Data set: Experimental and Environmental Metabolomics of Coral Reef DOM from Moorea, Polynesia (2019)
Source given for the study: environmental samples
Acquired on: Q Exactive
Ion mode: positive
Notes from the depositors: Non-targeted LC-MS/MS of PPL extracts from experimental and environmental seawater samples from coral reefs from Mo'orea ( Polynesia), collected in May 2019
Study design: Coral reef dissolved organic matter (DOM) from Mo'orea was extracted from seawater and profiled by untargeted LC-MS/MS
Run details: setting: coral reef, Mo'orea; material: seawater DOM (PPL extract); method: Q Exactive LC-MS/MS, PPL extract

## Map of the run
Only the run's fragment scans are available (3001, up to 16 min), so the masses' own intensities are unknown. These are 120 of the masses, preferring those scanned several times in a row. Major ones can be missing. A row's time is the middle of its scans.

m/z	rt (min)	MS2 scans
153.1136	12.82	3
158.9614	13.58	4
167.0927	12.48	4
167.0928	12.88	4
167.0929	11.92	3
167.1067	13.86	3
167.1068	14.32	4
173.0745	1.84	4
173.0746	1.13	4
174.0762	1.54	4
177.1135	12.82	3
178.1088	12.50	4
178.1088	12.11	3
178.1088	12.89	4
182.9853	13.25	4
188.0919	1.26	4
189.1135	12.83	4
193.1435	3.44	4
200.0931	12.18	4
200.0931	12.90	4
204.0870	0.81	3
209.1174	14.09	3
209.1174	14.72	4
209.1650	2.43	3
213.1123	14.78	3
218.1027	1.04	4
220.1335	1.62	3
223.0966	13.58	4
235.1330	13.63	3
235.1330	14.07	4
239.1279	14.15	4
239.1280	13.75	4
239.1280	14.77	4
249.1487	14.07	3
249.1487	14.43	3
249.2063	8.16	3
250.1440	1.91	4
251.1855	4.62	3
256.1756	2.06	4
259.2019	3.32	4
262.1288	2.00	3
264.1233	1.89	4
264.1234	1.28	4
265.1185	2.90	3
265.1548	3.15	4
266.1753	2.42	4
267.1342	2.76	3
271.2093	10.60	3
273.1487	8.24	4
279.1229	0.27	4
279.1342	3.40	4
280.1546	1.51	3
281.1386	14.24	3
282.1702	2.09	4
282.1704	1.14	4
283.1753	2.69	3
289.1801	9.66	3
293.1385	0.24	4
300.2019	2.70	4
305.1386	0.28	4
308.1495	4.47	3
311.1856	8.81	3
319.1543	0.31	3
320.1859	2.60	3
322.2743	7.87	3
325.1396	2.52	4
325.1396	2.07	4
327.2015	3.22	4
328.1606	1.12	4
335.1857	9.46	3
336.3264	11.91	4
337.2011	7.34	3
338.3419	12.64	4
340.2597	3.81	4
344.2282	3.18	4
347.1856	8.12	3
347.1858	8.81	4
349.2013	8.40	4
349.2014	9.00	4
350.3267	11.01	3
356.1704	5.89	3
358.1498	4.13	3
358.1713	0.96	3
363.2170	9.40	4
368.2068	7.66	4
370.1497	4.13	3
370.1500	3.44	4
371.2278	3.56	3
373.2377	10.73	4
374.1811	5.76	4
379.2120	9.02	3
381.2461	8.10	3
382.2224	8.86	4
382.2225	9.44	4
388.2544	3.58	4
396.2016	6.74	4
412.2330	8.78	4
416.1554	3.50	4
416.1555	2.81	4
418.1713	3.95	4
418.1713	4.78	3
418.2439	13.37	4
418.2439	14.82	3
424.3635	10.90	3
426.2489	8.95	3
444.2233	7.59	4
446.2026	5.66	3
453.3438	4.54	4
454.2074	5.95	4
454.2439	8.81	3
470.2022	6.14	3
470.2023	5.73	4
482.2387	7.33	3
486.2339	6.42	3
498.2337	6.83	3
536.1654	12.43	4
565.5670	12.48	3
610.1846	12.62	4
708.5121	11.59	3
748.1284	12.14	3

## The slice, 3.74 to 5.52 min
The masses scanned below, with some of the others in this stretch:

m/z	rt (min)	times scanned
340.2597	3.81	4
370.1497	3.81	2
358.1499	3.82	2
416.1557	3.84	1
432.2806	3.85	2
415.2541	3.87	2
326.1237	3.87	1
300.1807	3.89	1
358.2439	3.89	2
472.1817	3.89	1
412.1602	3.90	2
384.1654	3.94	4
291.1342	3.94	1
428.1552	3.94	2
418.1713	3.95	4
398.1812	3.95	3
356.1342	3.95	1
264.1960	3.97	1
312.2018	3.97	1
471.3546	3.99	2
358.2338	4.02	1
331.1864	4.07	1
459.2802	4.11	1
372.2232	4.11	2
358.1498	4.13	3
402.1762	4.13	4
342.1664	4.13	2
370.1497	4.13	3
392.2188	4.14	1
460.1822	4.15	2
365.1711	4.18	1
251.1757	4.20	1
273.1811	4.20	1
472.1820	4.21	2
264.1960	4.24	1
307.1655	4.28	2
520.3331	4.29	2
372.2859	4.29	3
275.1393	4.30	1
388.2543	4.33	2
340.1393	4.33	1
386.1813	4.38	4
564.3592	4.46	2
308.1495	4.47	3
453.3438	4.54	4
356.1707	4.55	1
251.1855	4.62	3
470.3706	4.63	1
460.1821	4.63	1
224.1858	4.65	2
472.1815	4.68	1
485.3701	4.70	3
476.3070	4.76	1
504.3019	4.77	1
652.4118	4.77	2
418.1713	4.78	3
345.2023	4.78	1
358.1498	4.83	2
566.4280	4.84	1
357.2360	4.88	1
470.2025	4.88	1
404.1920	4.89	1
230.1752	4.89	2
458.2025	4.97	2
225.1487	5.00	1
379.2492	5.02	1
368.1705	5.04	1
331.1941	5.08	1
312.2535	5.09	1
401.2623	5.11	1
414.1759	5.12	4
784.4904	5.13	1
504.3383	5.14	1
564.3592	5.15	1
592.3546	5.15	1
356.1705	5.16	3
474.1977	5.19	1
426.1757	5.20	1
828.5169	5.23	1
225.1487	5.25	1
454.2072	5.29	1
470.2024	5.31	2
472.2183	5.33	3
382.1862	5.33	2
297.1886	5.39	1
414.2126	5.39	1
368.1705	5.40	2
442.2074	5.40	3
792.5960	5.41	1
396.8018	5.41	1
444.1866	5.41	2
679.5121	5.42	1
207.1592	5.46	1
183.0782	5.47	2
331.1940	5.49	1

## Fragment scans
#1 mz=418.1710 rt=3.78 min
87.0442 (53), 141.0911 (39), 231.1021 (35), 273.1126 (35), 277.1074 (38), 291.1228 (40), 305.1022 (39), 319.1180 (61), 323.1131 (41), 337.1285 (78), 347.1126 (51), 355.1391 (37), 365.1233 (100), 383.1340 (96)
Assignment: Peaks explained: 383.1340 C18H23O9+, 365.1233 C18H21O8+, 337.1285 C17H21O7+, 319.1180 C17H19O6+. C18H28NO10+; most likely C18H24O10 as [M+NH4]+. No structure assigned. Confidence 0.92.

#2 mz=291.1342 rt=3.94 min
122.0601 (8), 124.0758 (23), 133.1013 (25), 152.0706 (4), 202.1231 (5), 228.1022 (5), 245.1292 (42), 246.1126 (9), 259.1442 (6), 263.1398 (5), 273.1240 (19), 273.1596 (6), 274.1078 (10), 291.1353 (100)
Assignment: Assigned product ions: 273.1240 C15H17N2O3+, 245.1292 C14H17N2O2+, 124.0758 C7H10NO+. The ion is C15H19N2O4+. Confidence 0.99.

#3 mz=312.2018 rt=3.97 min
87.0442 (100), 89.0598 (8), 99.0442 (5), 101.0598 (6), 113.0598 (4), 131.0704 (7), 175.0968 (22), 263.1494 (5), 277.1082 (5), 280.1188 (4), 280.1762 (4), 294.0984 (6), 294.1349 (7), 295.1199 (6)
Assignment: Fragments: 89.0598 C4H9O2+, 87.0442 C4H7O2+. C13H30NO7+; most likely C13H26O7 as [M+NH4]+. No structure assigned. Confidence 0.93.
Possible structures for C13H26O7 [M+NH4]+ (probability):
COCCOCCOCCOCCOCCOC(C)=O, p=0.18
2-methoxy-1,4,7,10,13,16-hexaoxacyclooctadecane, COC1COCCOCCOCCOCCOCCO1, p=0.07
COCCOCCOCCOCCOCCOCC=O, p=0.03
not listed, p=0.72

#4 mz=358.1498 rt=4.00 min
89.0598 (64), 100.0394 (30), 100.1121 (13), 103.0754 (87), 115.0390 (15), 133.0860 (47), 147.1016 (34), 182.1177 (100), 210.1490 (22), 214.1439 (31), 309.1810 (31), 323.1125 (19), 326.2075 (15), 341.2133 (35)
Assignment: Fragments: 182.1177 C10H16NO2+, 147.1016 C7H15O3+, 103.0754 C5H11O2+, 89.0598 C4H9O2+. The ion is C16H24NO8+. Confidence 1.00.

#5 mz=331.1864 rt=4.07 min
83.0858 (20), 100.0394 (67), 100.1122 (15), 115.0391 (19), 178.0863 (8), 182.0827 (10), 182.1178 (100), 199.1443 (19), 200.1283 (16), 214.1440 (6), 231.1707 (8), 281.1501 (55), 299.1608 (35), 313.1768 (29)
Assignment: Fragments: 182.1178 C10H16NO2+, 100.0394 C4H6NO2+. C15H27N2O6+; most likely C15H26N2O6 as [M+H]+. No structure assigned. Confidence 0.99.

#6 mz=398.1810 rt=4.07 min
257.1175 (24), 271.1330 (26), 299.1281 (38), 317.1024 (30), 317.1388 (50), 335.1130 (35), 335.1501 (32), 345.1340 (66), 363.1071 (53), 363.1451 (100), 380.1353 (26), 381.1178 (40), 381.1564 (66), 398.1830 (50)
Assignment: Assigned product ions: 363.1451 C19H23O7+, 345.1340 C19H21O6+. C19H28NO8+; most likely C19H24O8 as [M+NH4]+. No structure assigned. Confidence 0.98.

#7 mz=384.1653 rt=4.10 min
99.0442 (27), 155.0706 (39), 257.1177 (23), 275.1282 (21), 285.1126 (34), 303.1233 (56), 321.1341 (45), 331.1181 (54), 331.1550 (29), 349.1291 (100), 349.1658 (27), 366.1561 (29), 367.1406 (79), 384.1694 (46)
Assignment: Peaks explained: 349.1291 C18H21O7+, 331.1181 C18H19O6+, 303.1233 C17H19O5+. The ion is C18H26NO8+. Confidence 1.00.

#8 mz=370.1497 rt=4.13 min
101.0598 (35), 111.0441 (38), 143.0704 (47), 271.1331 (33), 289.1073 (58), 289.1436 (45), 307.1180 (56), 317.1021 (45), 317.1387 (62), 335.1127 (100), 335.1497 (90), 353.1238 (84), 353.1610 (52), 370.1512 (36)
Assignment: Fragment formulas: 353.1238 C17H21O8+, 335.1127 C17H19O7+, 317.1021 C17H17O6+, 307.1180 C16H19O6+, 289.1073 C16H17O5+, 143.0704 C7H11O3+. The ion is C17H24NO8+. Confidence 0.99.

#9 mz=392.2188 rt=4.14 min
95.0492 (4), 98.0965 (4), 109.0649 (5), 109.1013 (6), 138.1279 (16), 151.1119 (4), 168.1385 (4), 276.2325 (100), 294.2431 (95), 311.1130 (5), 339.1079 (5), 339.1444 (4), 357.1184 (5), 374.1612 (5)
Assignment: Mass differences fit H3PO4 to 294.2431. Fragments with one fitting formula: 138.1279 C9H16N+, 109.1013 C8H13+. No formula scored well. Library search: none.

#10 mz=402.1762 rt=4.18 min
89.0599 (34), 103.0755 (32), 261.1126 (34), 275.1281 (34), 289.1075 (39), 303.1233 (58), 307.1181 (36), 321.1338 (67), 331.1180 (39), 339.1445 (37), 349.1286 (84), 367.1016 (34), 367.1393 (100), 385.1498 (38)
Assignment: Fragments: 367.1393 C18H23O8+, 349.1286 C18H21O7+, 321.1338 C17H21O6+, 303.1233 C17H19O5+. C18H28NO9+; most likely C18H24O9 as [M+NH4]+. No structure assigned. Confidence 0.99.

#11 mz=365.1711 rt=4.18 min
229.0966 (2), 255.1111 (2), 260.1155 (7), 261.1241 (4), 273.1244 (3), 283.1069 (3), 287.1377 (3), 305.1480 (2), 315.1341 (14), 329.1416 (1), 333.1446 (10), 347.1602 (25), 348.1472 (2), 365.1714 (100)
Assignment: Peaks explained: 347.1602 C18H23N2O5+, 333.1446 C17H21N2O5+, 315.1341 C17H19N2O4+, 261.1241 C14H17N2O3+. C18H25N2O6+; most likely C18H24N2O6 as [M+H]+. No structure assigned. Confidence 0.85.

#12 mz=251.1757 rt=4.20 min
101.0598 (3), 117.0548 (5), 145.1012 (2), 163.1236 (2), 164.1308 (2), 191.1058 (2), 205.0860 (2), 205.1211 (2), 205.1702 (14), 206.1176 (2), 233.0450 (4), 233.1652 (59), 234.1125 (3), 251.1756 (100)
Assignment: Fragments: 233.1652 C14H21N2O+, 205.1702 C13H21N2+, 101.0598 C5H9O2+. C14H23N2O2+; most likely C14H22N2O2 as [M+H]+. No structure assigned. Confidence 0.93.

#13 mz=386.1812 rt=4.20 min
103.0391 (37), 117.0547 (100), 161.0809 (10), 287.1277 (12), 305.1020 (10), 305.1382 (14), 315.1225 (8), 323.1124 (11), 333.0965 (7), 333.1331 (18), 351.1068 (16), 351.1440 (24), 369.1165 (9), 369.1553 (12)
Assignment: Peaks explained: 369.1553 C18H25O8+, 351.1440 C18H23O7+, 333.1331 C18H21O6+, 305.1382 C17H21O5+, 117.0547 C5H9O3+, 103.0391 C4H7O3+. C18H28NO8+; most likely C18H24O8 as [M+NH4]+. No structure assigned. Confidence 0.99.

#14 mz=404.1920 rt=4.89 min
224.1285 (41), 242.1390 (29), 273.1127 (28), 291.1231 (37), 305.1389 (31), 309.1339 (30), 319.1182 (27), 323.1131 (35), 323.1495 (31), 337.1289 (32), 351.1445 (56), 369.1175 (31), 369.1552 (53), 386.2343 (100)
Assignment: Mass differences fit H2O + NH3 to 369.1552, C6H10O5 to 242.1390, C6H12O6 to 224.1285. Assigned product ions: 369.1552 C18H25O8+, 351.1445 C18H23O7+. The ion is C18H30NO9+. Confidence 0.99.

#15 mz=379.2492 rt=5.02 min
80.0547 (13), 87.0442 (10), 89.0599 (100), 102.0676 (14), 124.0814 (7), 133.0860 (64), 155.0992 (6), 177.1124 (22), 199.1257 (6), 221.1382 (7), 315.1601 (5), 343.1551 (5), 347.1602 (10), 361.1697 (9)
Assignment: Best ion formula, uncertain: C22H35O5+. Confidence 0.74.

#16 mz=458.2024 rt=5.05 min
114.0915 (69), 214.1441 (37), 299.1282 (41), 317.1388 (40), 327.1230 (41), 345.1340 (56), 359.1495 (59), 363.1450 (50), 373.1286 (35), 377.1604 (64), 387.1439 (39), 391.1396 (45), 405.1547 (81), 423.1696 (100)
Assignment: Assigned product ions: 405.1547 C21H25O8+, 377.1604 C20H25O7+, 359.1495 C20H23O6+. The ion is C21H32NO10+. Confidence 0.99.

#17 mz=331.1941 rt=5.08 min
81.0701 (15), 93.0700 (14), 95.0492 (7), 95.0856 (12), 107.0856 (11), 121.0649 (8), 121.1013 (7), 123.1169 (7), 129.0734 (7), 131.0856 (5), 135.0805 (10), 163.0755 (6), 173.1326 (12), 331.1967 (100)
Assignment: Tentative formulas, best first: C17H31O4S+ 0.50. If right, neutral C17H30O4S, [M+H]+. Under C17H31O4S+: fragments: 173.1326 C13H17+, 95.0856 C7H11+, 93.0700 C7H9+, 81.0701 C6H9+. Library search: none.

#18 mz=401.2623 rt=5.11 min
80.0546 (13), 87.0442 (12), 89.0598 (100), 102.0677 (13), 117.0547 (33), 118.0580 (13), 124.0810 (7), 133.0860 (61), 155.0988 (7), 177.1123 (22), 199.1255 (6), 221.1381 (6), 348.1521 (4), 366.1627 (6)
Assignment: Fragments with one fitting formula: 117.0547 C5H9O3+, 89.0598 C4H9O2+, 87.0442 C4H7O2+. Commonly read as 89.0598 (polyethylene glycol unit), though other structures fit. No formula scored well. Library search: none.

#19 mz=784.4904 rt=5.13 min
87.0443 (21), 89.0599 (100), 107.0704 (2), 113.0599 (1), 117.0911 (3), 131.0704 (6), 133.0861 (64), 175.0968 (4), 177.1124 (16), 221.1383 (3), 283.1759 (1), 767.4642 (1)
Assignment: [M+NH4]+ of C34H70O18, probably HO-PEG17-OH, OCCOCCOCCOCCOCCOCCOCCOCCOCCOCCOCCOCCOCCOCCOCCOCCOCCO. Confidence 0.87. Class: Organooxygen compounds.
Possible structures for C34H70O18 [M+NH4]+ (probability):
HO-PEG17-OH, OCCOCCOCCOCCOCCOCCOCCOCCOCCOCCOCCOCCOCCOCCOCCOCCOCCO, p=0.87
not listed, p=0.13

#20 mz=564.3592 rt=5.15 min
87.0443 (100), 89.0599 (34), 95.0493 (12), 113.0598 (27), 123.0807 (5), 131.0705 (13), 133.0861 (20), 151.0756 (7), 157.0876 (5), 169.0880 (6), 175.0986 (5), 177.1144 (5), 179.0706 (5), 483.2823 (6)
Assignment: Peaks explained: 151.0756 C9H11O2+, 131.0705 C6H11O3+, 113.0598 C6H9O2+, 95.0493 C6H7O+, 89.0599 C4H9O2+, 87.0443 C4H7O2+. [M+NH4]+ of C24H50O13, probably dodecaethylene glycol, OCCOCCOCCOCCOCCOCCOCCOCCOCCOCCOCCOCCO. Confidence 0.83. Class: Organooxygen compounds.
Possible structures for C24H50O13 [M+NH4]+ (probability):
dodecaethylene glycol, OCCOCCOCCOCCOCCOCCOCCOCCOCCOCCOCCOCCO, p=0.83
not listed, p=0.17

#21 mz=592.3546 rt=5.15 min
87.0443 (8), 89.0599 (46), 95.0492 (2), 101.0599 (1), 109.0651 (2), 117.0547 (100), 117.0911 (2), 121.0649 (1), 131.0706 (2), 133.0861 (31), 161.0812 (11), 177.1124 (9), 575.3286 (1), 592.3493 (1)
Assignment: Assigned ions: 161.0812 C7H13O4+, 117.0547 C5H9O3+, 89.0599 C4H9O2+. [M+NH4]+ of C25H50O14, probably COC(=O)COCCOCCOCCOCCOCCOCCOCCOCCOCCOCCOCCO. Confidence 0.73.
Possible structures for C25H50O14 [M+NH4]+ (probability):
COC(=O)COCCOCCOCCOCCOCCOCCOCCOCCOCCOCCOCCO, p=0.73
not listed, p=0.27

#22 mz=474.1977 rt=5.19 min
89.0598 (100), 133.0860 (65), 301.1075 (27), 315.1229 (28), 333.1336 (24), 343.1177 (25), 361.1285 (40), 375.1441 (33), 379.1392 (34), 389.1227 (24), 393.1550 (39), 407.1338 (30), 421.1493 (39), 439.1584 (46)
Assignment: Assigned ions: 421.1493 C21H25O9+, 393.1550 C20H25O8+, 379.1392 C19H23O8+, 375.1441 C20H23O7+, 361.1285 C19H21O7+, 89.0598 C4H9O2+. C21H32NO11+; most likely C21H28O11 as [M+NH4]+. No structure assigned. Confidence 0.90.

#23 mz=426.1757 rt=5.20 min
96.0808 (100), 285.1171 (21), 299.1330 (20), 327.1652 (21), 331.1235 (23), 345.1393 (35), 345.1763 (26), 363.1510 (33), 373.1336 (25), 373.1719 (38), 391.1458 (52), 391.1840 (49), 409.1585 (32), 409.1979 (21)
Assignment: The ion is C20H28NO9+.

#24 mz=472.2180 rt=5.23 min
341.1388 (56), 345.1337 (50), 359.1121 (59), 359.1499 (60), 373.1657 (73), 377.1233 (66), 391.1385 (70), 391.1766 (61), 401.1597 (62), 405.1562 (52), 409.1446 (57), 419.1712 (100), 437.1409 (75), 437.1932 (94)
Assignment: Assigned product ions: 419.1712 C22H27O8+, 373.1657 C21H25O6+. C22H34NO10+; most likely C22H30O10 as [M+NH4]+. No structure assigned. Confidence 0.90.

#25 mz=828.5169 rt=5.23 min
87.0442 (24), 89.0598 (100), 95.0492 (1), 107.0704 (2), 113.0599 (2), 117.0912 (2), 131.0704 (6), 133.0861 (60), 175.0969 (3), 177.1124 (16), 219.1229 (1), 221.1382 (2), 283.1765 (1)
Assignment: Peaks explained: 89.0598 C4H9O2+, 87.0442 C4H7O2+. [M+NH4]+ of C36H74O19, probably OCCOCCOCCOCCOCCOCCOCCOCCOCCOCCOCCOCCOCCOCCOCCOCCOCCOCCO. Confidence 0.70. Class: Organooxygen compounds.
Possible structures for C36H74O19 [M+NH4]+ (probability):
OCCOCCOCCOCCOCCOCCOCCOCCOCCOCCOCCOCCOCCOCCOCCOCCOCCOCCO, p=0.70
not listed, p=0.30

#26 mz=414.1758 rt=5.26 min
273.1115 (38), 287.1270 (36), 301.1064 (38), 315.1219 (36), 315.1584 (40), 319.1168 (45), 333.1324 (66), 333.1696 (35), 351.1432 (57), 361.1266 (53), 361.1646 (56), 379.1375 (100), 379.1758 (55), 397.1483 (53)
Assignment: Assigned ions: 351.1432 C18H23O7+, 301.1064 C17H17O5+, 273.1115 C16H17O4+. C19H28NO9+; most likely C19H24O9 as [M+NH4]+. No structure assigned.

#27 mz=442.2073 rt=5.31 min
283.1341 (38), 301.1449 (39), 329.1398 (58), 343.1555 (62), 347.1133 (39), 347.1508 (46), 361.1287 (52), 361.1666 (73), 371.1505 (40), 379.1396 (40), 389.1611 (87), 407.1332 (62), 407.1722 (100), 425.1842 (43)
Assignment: Fragment formulas: 389.1611 C21H25O7+, 343.1555 C20H23O5+. C21H32NO9+; most likely C21H28O9 as [M+NH4]+. No structure assigned. Confidence 0.97.

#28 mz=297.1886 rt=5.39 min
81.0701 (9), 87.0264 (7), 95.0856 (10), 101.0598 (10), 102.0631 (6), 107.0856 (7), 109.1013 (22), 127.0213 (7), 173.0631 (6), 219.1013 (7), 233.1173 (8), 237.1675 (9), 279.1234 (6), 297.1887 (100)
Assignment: Mass differences fit C2H4O2 to 237.1675. Fragments with one fitting formula: 109.1013 C8H13+, 107.0856 C8H11+, 101.0598 C5H9O2+, 95.0856 C7H11+, 81.0701 C6H9+. Tentative formulas, best first: C17H29O2S+ 0.36. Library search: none.

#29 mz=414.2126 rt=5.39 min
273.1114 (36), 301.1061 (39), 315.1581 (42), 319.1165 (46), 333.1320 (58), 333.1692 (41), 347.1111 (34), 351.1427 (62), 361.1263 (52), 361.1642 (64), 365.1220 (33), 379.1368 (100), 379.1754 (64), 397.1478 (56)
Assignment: Mass differences fit H2O + NH3 to 379.1754. Fragment formulas: 379.1754 C20H27O7+, 361.1642 C20H25O6+, 333.1692 C19H25O5+. The ion is C20H32NO8+.

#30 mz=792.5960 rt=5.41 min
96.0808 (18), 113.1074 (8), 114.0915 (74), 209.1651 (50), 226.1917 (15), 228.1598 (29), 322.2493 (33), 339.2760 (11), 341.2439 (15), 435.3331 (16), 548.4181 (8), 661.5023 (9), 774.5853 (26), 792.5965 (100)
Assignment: Mass differences fit H2O to 774.5853. Fragments with one fitting formula: 114.0915 C6H12NO+, 113.1074 C6H13N2+, 96.0808 C6H10N+. No formula scored well. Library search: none.

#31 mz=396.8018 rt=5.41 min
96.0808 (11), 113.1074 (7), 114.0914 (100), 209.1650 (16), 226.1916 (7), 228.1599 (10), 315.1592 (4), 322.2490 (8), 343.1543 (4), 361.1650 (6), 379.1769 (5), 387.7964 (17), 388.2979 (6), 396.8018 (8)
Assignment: Fragments with one fitting formula: 114.0914 C6H12NO+, 113.1074 C6H13N2+, 96.0808 C6H10N+. No formula scored well. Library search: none.

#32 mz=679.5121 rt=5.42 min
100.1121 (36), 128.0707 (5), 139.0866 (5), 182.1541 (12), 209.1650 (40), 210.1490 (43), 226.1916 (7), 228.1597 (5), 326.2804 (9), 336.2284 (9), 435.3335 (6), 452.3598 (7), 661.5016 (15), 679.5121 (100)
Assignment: Mass differences fit H2O to 661.5016. Fragment formulas: 210.1490 C12H20NO2+, 209.1650 C12H21N2O+, 100.1121 C6H14N+. [M+H]+ of C36H66N6O6; a weak lead is O=C1CCCCC(=O)NCCCCCCNC(=O)CCCCC(=O)NCCCCCCNC(=O)CCCCC(=O)NCCCCCCN1 or something close to it. Confidence 0.51. Class: Lactams.
Possible structures for C36H66N6O6 [M+H]+ (probability):
O=C1CCCCC(=O)NCCCCCCNC(=O)CCCCC(=O)NCCCCCCNC(=O)CCCCC(=O)NCCCCCCN1, p=0.35
not listed, p=0.65

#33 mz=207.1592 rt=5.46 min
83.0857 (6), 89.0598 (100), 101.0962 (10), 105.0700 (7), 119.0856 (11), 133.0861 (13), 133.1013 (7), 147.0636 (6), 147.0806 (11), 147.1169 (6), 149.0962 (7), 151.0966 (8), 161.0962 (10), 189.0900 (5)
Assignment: Peaks explained: 151.0966 C6H15O4+, 119.0856 C9H11+, 101.0962 C6H13O+, 89.0598 C4H9O2+. [M+H]+ of C10H22O4; a weak lead is Triethylene glycol monobutyl ether, CCCCOCCOCCOCCO or something close to it. Confidence 0.63.

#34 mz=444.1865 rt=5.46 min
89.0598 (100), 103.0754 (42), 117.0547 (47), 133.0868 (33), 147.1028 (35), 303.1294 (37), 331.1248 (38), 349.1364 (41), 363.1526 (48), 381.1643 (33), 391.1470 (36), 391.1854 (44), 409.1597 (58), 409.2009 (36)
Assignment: Fragment formulas: 303.1294 C10H23O10+, 117.0547 C5H9O3+, 103.0754 C5H11O2+, 89.0598 C4H9O2+. Best ion formula, uncertain: C20H30NO10+. Confidence 0.82.

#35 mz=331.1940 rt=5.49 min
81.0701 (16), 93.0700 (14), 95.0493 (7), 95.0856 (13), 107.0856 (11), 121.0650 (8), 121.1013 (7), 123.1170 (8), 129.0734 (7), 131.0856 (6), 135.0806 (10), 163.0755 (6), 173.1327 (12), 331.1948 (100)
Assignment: Tentative formulas, best first: C17H31O4S+ 0.55. If right, neutral C17H30O4S, [M+H]+. Under C17H31O4S+: fragments: 95.0856 C7H11+, 93.0700 C7H9+, 81.0701 C6H9+. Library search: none.

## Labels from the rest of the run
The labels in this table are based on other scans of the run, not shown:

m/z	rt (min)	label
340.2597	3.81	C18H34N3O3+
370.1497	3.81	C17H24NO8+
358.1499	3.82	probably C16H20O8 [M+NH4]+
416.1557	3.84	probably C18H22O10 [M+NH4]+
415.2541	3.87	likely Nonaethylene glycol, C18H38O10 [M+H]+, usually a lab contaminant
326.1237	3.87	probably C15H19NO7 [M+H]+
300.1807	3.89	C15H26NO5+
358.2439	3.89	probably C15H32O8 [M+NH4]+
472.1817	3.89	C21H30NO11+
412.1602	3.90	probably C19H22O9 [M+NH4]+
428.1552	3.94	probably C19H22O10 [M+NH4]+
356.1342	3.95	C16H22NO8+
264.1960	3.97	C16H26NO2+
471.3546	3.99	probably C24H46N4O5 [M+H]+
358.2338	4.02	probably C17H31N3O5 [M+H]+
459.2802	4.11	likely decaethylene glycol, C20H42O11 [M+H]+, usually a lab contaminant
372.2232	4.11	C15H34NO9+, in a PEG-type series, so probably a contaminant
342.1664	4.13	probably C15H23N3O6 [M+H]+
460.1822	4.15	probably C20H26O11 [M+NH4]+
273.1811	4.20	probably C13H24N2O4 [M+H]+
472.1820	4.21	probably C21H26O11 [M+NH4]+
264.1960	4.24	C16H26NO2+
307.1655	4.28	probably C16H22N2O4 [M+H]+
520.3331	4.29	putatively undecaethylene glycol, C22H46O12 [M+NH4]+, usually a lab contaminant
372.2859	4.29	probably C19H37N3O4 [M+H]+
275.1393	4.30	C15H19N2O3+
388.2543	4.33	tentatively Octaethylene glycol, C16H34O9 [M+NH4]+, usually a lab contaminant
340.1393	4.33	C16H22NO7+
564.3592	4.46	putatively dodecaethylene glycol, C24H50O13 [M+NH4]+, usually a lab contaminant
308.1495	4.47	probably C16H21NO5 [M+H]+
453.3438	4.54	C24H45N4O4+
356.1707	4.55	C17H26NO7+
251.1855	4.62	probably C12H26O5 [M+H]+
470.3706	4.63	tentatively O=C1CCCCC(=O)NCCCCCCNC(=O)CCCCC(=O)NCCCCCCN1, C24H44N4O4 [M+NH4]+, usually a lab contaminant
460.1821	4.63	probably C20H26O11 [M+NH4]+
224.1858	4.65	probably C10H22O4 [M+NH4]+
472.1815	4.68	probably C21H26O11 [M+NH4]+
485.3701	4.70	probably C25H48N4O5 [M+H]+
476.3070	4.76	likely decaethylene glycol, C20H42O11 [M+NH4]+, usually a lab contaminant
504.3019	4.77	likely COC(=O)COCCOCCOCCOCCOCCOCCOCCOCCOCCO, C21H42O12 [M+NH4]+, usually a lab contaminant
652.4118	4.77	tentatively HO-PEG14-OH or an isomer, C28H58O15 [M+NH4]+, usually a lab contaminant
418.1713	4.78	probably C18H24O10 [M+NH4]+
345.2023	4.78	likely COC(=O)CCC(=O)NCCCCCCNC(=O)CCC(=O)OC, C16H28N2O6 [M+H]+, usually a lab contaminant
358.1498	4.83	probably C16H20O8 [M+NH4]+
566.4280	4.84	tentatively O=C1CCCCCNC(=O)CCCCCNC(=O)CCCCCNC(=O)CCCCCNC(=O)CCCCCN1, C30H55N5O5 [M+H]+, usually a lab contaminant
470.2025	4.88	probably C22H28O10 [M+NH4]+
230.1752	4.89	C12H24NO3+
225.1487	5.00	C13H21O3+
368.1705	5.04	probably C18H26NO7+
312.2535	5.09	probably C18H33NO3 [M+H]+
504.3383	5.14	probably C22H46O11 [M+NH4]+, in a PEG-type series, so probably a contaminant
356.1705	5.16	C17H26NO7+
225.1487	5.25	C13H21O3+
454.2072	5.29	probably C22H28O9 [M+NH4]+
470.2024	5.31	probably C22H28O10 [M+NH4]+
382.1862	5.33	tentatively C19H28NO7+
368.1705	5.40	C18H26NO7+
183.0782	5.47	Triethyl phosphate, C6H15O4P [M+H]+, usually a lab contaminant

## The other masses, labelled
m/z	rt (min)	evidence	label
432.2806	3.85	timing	probably [M+NH4]+ of the molecule that gives 415.2541 (likely Nonaethylene glycol), usually a lab contaminant
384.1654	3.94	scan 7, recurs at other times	C18H26NO8+ (perhaps background, or a peak's tail)
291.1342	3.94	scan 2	C15H19N2O4+
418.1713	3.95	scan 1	probably C18H24O10 [M+NH4]+
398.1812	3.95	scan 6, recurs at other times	probably C19H24O8 [M+NH4]+ (perhaps background, or a peak's tail)
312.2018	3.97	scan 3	probably C13H26O7 [M+NH4]+
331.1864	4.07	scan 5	probably C15H26N2O6 [M+H]+
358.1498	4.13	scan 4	C16H24NO8+
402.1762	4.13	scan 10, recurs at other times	probably C18H24O9 [M+NH4]+ (perhaps background, or a peak's tail)
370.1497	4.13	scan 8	C17H24NO8+
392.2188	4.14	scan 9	no label
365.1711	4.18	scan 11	probably C18H24N2O6 [M+H]+
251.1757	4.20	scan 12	probably C14H22N2O2 [M+H]+
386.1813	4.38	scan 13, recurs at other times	probably C18H24O8 [M+NH4]+ (perhaps background, or a peak's tail)
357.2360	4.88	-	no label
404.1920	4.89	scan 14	C18H30NO9+
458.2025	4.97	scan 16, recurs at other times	C21H32NO10+ (perhaps background, or a peak's tail)
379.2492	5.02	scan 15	tentatively C22H35O5+
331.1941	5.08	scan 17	no label
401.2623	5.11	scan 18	no label
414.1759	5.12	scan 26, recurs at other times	probably C19H24O9 [M+NH4]+ (perhaps background, or a peak's tail)
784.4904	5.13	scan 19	likely HO-PEG17-OH, C34H70O18 [M+NH4]+, usually a lab contaminant
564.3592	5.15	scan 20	likely dodecaethylene glycol, C24H50O13 [M+NH4]+, usually a lab contaminant
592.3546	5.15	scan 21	likely COC(=O)COCCOCCOCCOCCOCCOCCOCCOCCOCCOCCOCCO, C25H50O14 [M+NH4]+, usually a lab contaminant
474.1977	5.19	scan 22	probably C21H28O11 [M+NH4]+
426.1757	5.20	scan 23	probably C20H28NO9+
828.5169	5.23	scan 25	likely OCCOCCOCCOCCOCCOCCOCCOCCOCCOCCOCCOCCOCCOCCOCCOCCOCCOCCO, C36H74O19 [M+NH4]+, usually a lab contaminant
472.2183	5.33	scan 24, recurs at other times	probably C22H30O10 [M+NH4]+ (perhaps background, or a peak's tail)
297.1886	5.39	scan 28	no label
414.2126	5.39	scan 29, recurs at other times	probably C20H32NO8+ (perhaps background, or a peak's tail)
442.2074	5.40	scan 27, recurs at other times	probably C21H28O9 [M+NH4]+ (perhaps background, or a peak's tail)
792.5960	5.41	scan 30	no label
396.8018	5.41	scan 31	no label
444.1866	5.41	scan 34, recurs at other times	tentatively C20H30NO10+ (perhaps background, or a peak's tail)
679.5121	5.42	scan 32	tentatively O=C1CCCCC(=O)NCCCCCCNC(=O)CCCCC(=O)NCCCCCCNC(=O)CCCCC(=O)NCCCCCCN1 or an isomer, C36H66N6O6 [M+H]+, usually a lab contaminant
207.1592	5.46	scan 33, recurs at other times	tentatively Triethylene glycol monobutyl ether or an isomer, C10H22O4 [M+H]+, usually a lab contaminant (perhaps background, or a peak's tail)
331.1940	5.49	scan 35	no label

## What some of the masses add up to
- At 3.87 min, 2 masses probably come from one molecule, likely Nonaethylene glycol (C18H38O10), usually a lab contaminant: 415.2541 [M+H]+ and 432.2806 [M+NH4]+.